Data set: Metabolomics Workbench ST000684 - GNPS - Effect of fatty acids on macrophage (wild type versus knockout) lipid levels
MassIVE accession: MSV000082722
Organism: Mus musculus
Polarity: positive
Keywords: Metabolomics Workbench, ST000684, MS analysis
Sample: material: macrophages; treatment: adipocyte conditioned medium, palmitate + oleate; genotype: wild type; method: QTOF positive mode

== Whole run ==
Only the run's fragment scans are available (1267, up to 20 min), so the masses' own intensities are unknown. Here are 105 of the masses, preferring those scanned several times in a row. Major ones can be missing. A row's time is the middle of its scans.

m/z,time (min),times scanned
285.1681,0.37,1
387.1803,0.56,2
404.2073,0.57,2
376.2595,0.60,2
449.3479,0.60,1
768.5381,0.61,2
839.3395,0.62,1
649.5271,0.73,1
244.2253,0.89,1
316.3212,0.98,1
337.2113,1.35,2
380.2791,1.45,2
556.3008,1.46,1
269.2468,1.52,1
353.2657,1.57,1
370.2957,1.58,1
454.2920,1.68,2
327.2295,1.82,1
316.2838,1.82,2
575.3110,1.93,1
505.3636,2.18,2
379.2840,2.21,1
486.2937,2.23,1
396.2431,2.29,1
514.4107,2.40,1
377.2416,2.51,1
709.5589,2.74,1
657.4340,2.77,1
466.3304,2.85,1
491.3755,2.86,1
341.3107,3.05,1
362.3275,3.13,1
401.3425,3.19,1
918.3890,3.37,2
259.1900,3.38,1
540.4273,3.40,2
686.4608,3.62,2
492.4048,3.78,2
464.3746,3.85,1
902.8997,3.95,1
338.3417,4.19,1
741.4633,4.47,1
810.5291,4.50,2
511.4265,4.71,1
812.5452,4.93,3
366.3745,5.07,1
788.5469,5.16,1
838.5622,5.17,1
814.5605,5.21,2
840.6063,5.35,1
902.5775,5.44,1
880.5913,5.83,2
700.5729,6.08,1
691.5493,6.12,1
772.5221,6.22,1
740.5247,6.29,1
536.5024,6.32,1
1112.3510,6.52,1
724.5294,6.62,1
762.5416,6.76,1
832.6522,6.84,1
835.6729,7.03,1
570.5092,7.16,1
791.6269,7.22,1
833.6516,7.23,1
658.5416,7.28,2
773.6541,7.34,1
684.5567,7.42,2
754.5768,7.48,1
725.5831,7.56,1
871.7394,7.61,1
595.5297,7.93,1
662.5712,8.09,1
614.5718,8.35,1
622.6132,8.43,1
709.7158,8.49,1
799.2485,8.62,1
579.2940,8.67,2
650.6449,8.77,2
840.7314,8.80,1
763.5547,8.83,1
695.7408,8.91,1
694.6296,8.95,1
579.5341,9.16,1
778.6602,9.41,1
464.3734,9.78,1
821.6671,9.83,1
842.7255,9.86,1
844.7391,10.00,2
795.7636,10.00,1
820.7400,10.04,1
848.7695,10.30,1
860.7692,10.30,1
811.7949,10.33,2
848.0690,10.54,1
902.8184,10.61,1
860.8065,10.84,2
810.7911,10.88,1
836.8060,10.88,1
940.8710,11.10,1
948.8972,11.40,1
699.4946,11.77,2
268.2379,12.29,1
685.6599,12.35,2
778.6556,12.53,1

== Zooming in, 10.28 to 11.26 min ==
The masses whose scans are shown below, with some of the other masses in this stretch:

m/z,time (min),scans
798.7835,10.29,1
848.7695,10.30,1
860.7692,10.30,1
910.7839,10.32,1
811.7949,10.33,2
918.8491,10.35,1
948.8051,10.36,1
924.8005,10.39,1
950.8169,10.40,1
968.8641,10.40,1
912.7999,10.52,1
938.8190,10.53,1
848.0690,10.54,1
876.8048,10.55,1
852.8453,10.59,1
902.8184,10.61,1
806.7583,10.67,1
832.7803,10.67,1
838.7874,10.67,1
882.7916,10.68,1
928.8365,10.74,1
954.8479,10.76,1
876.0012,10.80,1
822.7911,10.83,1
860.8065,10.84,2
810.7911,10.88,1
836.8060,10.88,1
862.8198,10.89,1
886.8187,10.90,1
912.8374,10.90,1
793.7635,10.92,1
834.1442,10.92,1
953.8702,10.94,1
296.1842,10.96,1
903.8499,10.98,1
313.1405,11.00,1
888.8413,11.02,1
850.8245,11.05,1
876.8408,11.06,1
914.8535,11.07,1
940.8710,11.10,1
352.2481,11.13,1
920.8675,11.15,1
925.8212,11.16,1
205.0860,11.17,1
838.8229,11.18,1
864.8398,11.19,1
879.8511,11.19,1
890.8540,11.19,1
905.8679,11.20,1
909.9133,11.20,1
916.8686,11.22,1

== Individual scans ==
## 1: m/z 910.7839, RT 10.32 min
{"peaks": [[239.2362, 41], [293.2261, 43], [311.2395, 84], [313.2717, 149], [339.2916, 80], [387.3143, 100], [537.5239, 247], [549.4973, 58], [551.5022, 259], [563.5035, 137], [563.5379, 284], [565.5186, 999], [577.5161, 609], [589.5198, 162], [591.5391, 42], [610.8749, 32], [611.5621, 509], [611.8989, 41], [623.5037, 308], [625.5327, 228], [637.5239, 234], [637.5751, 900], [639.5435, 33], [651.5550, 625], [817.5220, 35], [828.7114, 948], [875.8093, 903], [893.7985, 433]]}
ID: Ion formula probably C58H104NO6+. Estimated probability 0.83.
Peaks: 239.2362 C16H31O+ | 293.2261 C22H29+ | 313.2717 C19H37O3+ | 537.5239 C35H69O3+ | 551.5022 C35H67O4+ | 563.5035 C36H67O4+ | 563.5379 C37H71O3+ | 565.5186 C36H69O4+ | 577.5161 C37H69O4+ | 589.5198 C38H69O4+ | 611.5621 C38H75O5+ | 623.5037 C41H67O4+ | 637.5239 C38H71NO6+• | 637.5751 C40H77O5+ | 651.5550 C40H75O6+ | 828.7114 C52H94NO6+ (C6H10 lost)

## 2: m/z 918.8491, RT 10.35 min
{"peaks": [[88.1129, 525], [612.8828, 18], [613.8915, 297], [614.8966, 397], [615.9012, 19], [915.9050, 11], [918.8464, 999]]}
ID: Ion formula probably C58H112NO6+.

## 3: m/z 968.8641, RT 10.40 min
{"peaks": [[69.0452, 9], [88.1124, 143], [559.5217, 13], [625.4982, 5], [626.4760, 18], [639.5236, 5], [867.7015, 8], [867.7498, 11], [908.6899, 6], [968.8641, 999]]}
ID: Ion formula probably C62H114NO6+. Estimated probability 0.76. Likely class: Glycerolipids.

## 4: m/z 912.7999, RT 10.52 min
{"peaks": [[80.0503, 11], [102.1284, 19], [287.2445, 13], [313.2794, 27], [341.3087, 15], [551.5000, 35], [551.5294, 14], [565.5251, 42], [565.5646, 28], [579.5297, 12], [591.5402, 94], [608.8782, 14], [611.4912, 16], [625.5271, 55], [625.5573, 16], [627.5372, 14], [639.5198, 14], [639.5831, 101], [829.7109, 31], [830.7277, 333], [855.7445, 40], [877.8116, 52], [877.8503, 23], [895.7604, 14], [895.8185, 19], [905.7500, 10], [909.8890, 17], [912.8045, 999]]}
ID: Ion formula probably C58H106NO6+. Estimated probability 0.76.
Peaks: 551.5000 C35H67O4+ | 591.5402 C41H69NO+• | 625.5573 C42H73O3+ | 627.5372 C41H71O4+ | 830.7277 C52H96NO6+ (C6H10 lost) | 855.7445 C55H99O6+ (C3H7N lost) | 912.8045 C58H106NO6+ precursor

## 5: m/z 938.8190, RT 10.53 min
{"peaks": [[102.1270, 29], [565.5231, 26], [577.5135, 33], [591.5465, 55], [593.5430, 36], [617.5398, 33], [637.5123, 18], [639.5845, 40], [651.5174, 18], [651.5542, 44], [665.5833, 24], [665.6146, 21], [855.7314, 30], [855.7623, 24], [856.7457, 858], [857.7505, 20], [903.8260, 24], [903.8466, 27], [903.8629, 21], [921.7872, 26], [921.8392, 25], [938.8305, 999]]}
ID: C60H108NO6+; most likely C60H104O6 as [M+NH4]+. No structure assigned. Estimated probability 0.78.
Peaks: 591.5465 C42H71O+ | 651.5542 C40H75O6+ | 856.7457 C55H100O6+•

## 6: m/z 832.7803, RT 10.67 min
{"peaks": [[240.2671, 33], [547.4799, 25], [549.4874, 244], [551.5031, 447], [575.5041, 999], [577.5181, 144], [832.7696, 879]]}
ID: Ion formula probably C53H102NO5+.
Peaks: 549.4874 C35H65O4+ | 551.5031 C35H67O4+ | 575.5041 C37H67O4+ | 577.5181 C37H69O4+ | 832.7696 C53H102NO5+ precursor

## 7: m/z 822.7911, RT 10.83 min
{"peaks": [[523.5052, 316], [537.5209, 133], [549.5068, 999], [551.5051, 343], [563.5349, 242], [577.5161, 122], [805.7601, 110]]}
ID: The ion is C52H104NO5+. A better scan would help confirm this.

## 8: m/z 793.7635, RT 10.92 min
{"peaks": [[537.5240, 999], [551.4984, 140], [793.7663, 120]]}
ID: C51H101O5+; most likely C51H100O5 as [M+H]+. No structure assigned. Estimated probability 0.72. Likely class: Glycerolipids.
Peaks: 537.5240 C35H69O3+ | 793.7663 C51H101O5+ precursor

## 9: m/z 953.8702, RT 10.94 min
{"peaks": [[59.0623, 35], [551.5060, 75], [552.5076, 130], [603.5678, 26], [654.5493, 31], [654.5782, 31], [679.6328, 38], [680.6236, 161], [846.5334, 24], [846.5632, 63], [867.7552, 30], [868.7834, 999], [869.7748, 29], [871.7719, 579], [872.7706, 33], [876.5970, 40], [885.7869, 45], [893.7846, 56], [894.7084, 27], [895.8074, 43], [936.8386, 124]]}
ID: Ion formula probably C61H113N2O5+. This ion alone may not settle the call. Estimated probability 0.61.
Peaks: 680.6236 C45H80N2O2+• | 868.7834 C60H102NO2+ | 871.7719 C59H101NO3+• | 895.8074 C59H107O5+ (C2H6N2 lost) | 936.8386 C61H110NO5+ (NH3 lost)

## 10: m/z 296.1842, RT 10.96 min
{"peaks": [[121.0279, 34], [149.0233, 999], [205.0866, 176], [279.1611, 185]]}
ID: Likely Dibutyl phthalate, CCCCOC(=O)c1ccccc1C(=O)OCCCC or a close isomer (C16H22O4, [M+NH4]+). Estimated probability 0.90.
Peaks: 149.0233 C8H5O3+
Structure candidates for C16H22O4 [M+NH4]+, most likely first: Dibutyl phthalate, CCCCOC(=O)c1ccccc1C(=O)OCCCC 45% | Diisobutyl phthalate, CC(C)COC(=O)c1ccccc1C(=O)OCC(C)C 3% | none of these 52%

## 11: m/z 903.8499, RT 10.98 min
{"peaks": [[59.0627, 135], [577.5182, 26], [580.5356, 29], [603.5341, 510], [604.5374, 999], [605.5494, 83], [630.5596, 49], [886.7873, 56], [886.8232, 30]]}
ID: Ion formula probably C57H111N2O5+. This ion alone may not settle the call.

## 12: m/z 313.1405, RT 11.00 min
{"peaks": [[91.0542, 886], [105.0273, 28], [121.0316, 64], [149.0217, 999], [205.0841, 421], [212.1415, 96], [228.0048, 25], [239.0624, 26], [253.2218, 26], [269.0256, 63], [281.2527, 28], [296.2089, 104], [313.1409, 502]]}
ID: Low-mass fragments fit 91.0542 C7H7+.

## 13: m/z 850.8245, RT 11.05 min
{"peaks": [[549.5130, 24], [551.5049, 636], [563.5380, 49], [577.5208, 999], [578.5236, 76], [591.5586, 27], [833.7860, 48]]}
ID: Ion formula probably C54H108NO5+.

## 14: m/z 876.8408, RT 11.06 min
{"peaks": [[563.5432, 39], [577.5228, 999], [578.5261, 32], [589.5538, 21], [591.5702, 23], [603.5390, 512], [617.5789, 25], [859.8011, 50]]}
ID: Ion formula probably C56H110NO5+. A better scan would help confirm this.

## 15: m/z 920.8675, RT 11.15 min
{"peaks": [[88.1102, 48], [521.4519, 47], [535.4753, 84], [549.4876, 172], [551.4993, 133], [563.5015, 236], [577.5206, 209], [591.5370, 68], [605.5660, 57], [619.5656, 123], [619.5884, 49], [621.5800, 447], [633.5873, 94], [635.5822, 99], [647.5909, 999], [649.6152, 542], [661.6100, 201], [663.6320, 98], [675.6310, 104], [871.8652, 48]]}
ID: Level 3: TG 55:1 | C58H110O6 | [M+NH4]+.
Peaks: 549.4876 C35H65O4+ | 551.4993 C35H67O4+ | 563.5015 C36H67O4+ | 577.5206 C37H69O4+ | 591.5370 C38H71O4+ | 619.5656 C40H75O4+ | 621.5800 C40H77O4+ | 649.6152 C42H81O4+ | 661.6100 C43H81O4+ | 663.6320 C43H83O4+ | 675.6310 C44H83O4+

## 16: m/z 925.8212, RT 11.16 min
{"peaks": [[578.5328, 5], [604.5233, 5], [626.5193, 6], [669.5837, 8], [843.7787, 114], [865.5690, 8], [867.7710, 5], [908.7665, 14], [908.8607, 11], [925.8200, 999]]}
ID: Elutes with scan 15, and the two masses fit one molecule, C58H110O6, as [M+NH4]+ there and [M+Na]+ here. The ion is then C58H110NaO6+.
Peaks: 867.7710 C55H104NaO5+ (C3H6O lost) | 925.8200 C58H110NaO6+ precursor

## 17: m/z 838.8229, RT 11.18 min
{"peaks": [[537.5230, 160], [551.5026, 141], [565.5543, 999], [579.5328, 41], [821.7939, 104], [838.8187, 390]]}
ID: Ion formula probably C53H108NO5+.
Peaks: 537.5230 C35H69O3+ | 565.5543 C37H73O3+ | 821.7939 C53H105O5+ (NH3 lost) | 838.8187 C53H108NO5+ precursor

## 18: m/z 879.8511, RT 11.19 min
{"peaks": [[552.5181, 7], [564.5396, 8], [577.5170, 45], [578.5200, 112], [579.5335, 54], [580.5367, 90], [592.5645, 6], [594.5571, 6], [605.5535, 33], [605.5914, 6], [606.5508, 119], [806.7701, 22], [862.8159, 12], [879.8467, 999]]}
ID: The ion is C55H111N2O5+. This ion alone may not settle the call.

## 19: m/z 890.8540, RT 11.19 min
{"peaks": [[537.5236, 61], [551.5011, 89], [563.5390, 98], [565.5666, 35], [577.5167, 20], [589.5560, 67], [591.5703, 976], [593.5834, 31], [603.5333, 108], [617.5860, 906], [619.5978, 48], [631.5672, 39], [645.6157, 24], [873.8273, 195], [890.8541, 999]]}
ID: Ion formula probably C57H112NO5+.
Peaks: 537.5236 C35H69O3+ | 551.5011 C35H67O4+ | 563.5390 C37H71O3+ | 589.5560 C39H73O3+ | 591.5703 C39H75O3+ | 617.5860 C41H77O3+ | 619.5978 C41H79O3+ | 873.8273 C57H109O5+ (NH3 lost) | 890.8541 C57H112NO5+ precursor

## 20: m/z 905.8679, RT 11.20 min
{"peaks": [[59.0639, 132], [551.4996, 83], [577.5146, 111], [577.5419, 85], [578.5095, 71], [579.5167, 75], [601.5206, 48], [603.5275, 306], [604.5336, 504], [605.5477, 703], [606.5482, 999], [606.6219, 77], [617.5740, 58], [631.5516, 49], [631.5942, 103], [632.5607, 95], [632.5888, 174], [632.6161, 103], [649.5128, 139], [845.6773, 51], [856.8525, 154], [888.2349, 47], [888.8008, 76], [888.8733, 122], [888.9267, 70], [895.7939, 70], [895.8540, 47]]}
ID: The ion is C57H113N2O5+. This ion alone may not settle the call. Estimated probability 0.95.
Peaks: 551.4996 C35H67O4+ | 577.5146 C37H69O4+ | 578.5095 C36H68NO4+ | 605.5477 C39H73O4+ | 606.5482 C38H72NO4+ | 631.5942 C37H79N2O5+

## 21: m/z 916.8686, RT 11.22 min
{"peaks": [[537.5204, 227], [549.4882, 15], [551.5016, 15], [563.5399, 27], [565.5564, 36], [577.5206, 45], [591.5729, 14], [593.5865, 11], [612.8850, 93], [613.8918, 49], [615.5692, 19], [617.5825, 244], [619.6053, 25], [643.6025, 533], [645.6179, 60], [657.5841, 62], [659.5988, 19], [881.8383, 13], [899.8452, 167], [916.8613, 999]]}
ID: C59H114NO5+; most likely C59H110O5 as [M+NH4]+. No structure assigned. Estimated probability 0.90. Likely class: Glycerolipids.
Peaks: 537.5204 C35H69O3+ | 563.5399 C37H71O3+ | 565.5564 C37H73O3+ | 577.5206 C37H69O4+ | 617.5825 C41H77O3+ | 619.6053 C41H79O3+ | 643.6025 C43H79O3+ | 645.6179 C43H81O3+ | 899.8452 C59H111O5+ (NH3 lost) | 916.8613 C59H114NO5+ precursor

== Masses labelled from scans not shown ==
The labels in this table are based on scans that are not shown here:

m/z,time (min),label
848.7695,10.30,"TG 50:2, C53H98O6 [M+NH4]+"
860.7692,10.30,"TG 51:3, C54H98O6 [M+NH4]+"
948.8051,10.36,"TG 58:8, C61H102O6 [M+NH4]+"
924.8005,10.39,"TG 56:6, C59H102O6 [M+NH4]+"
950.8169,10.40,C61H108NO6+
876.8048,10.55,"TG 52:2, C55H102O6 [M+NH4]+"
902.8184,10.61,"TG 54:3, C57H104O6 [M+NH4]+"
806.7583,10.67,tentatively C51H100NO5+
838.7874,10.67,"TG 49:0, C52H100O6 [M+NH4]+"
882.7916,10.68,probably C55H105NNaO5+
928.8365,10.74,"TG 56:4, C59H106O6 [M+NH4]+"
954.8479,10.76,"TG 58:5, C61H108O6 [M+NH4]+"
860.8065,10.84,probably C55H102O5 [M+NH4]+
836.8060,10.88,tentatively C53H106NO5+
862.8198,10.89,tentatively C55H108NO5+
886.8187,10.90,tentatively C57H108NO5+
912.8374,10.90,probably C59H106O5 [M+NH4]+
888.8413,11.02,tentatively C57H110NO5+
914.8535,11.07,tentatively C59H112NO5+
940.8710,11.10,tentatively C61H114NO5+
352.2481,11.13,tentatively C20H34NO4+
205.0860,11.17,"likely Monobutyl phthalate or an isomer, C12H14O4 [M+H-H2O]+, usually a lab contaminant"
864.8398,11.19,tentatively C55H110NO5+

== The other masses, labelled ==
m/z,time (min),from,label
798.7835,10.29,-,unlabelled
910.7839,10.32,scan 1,tentatively C58H104NO6+
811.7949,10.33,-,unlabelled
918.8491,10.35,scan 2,tentatively C58H112NO6+
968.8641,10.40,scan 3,tentatively C62H114NO6+
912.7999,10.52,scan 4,tentatively C58H106NO6+
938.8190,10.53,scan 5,probably C60H104O6 [M+NH4]+
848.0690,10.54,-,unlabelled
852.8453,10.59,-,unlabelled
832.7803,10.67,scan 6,tentatively C53H102NO5+
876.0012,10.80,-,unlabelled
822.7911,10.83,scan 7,probably C52H104NO5+
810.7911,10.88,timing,probably [M+NH4]+ of the molecule that gives 793.7635 (C51H100O5)
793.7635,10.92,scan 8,probably C51H100O5 [M+H]+
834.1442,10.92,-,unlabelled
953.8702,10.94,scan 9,tentatively C61H113N2O5+
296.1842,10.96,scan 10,"likely Dibutyl phthalate or an isomer, C16H22O4 [M+NH4]+, usually a lab contaminant"
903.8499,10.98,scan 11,tentatively C57H111N2O5+
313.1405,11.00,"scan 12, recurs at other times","unlabelled (perhaps background, or a peak's tail)"
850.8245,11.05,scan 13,tentatively C54H108NO5+
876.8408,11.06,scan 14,tentatively C56H110NO5+
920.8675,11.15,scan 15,"TG 55:1, C58H110O6 [M+NH4]+"
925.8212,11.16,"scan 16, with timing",probably [M+Na]+ of the molecule that gives 920.8675 (TG 55:1)
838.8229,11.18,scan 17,tentatively C53H108NO5+
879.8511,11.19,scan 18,probably C55H111N2O5+
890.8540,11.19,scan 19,tentatively C57H112NO5+
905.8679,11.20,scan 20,probably C57H113N2O5+
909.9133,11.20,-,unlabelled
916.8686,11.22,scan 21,probably C59H110O5 [M+NH4]+

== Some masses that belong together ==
- At 10.92 min, 2 masses probably come from one molecule, C51H100O5: 793.7635 [M+H]+ and 810.7911 [M+NH4]+.
- At 11.15 min, 2 masses probably come from one molecule, TG 55:1 (C58H110O6): 920.8675 [M+NH4]+ and 925.8212 [M+Na]+.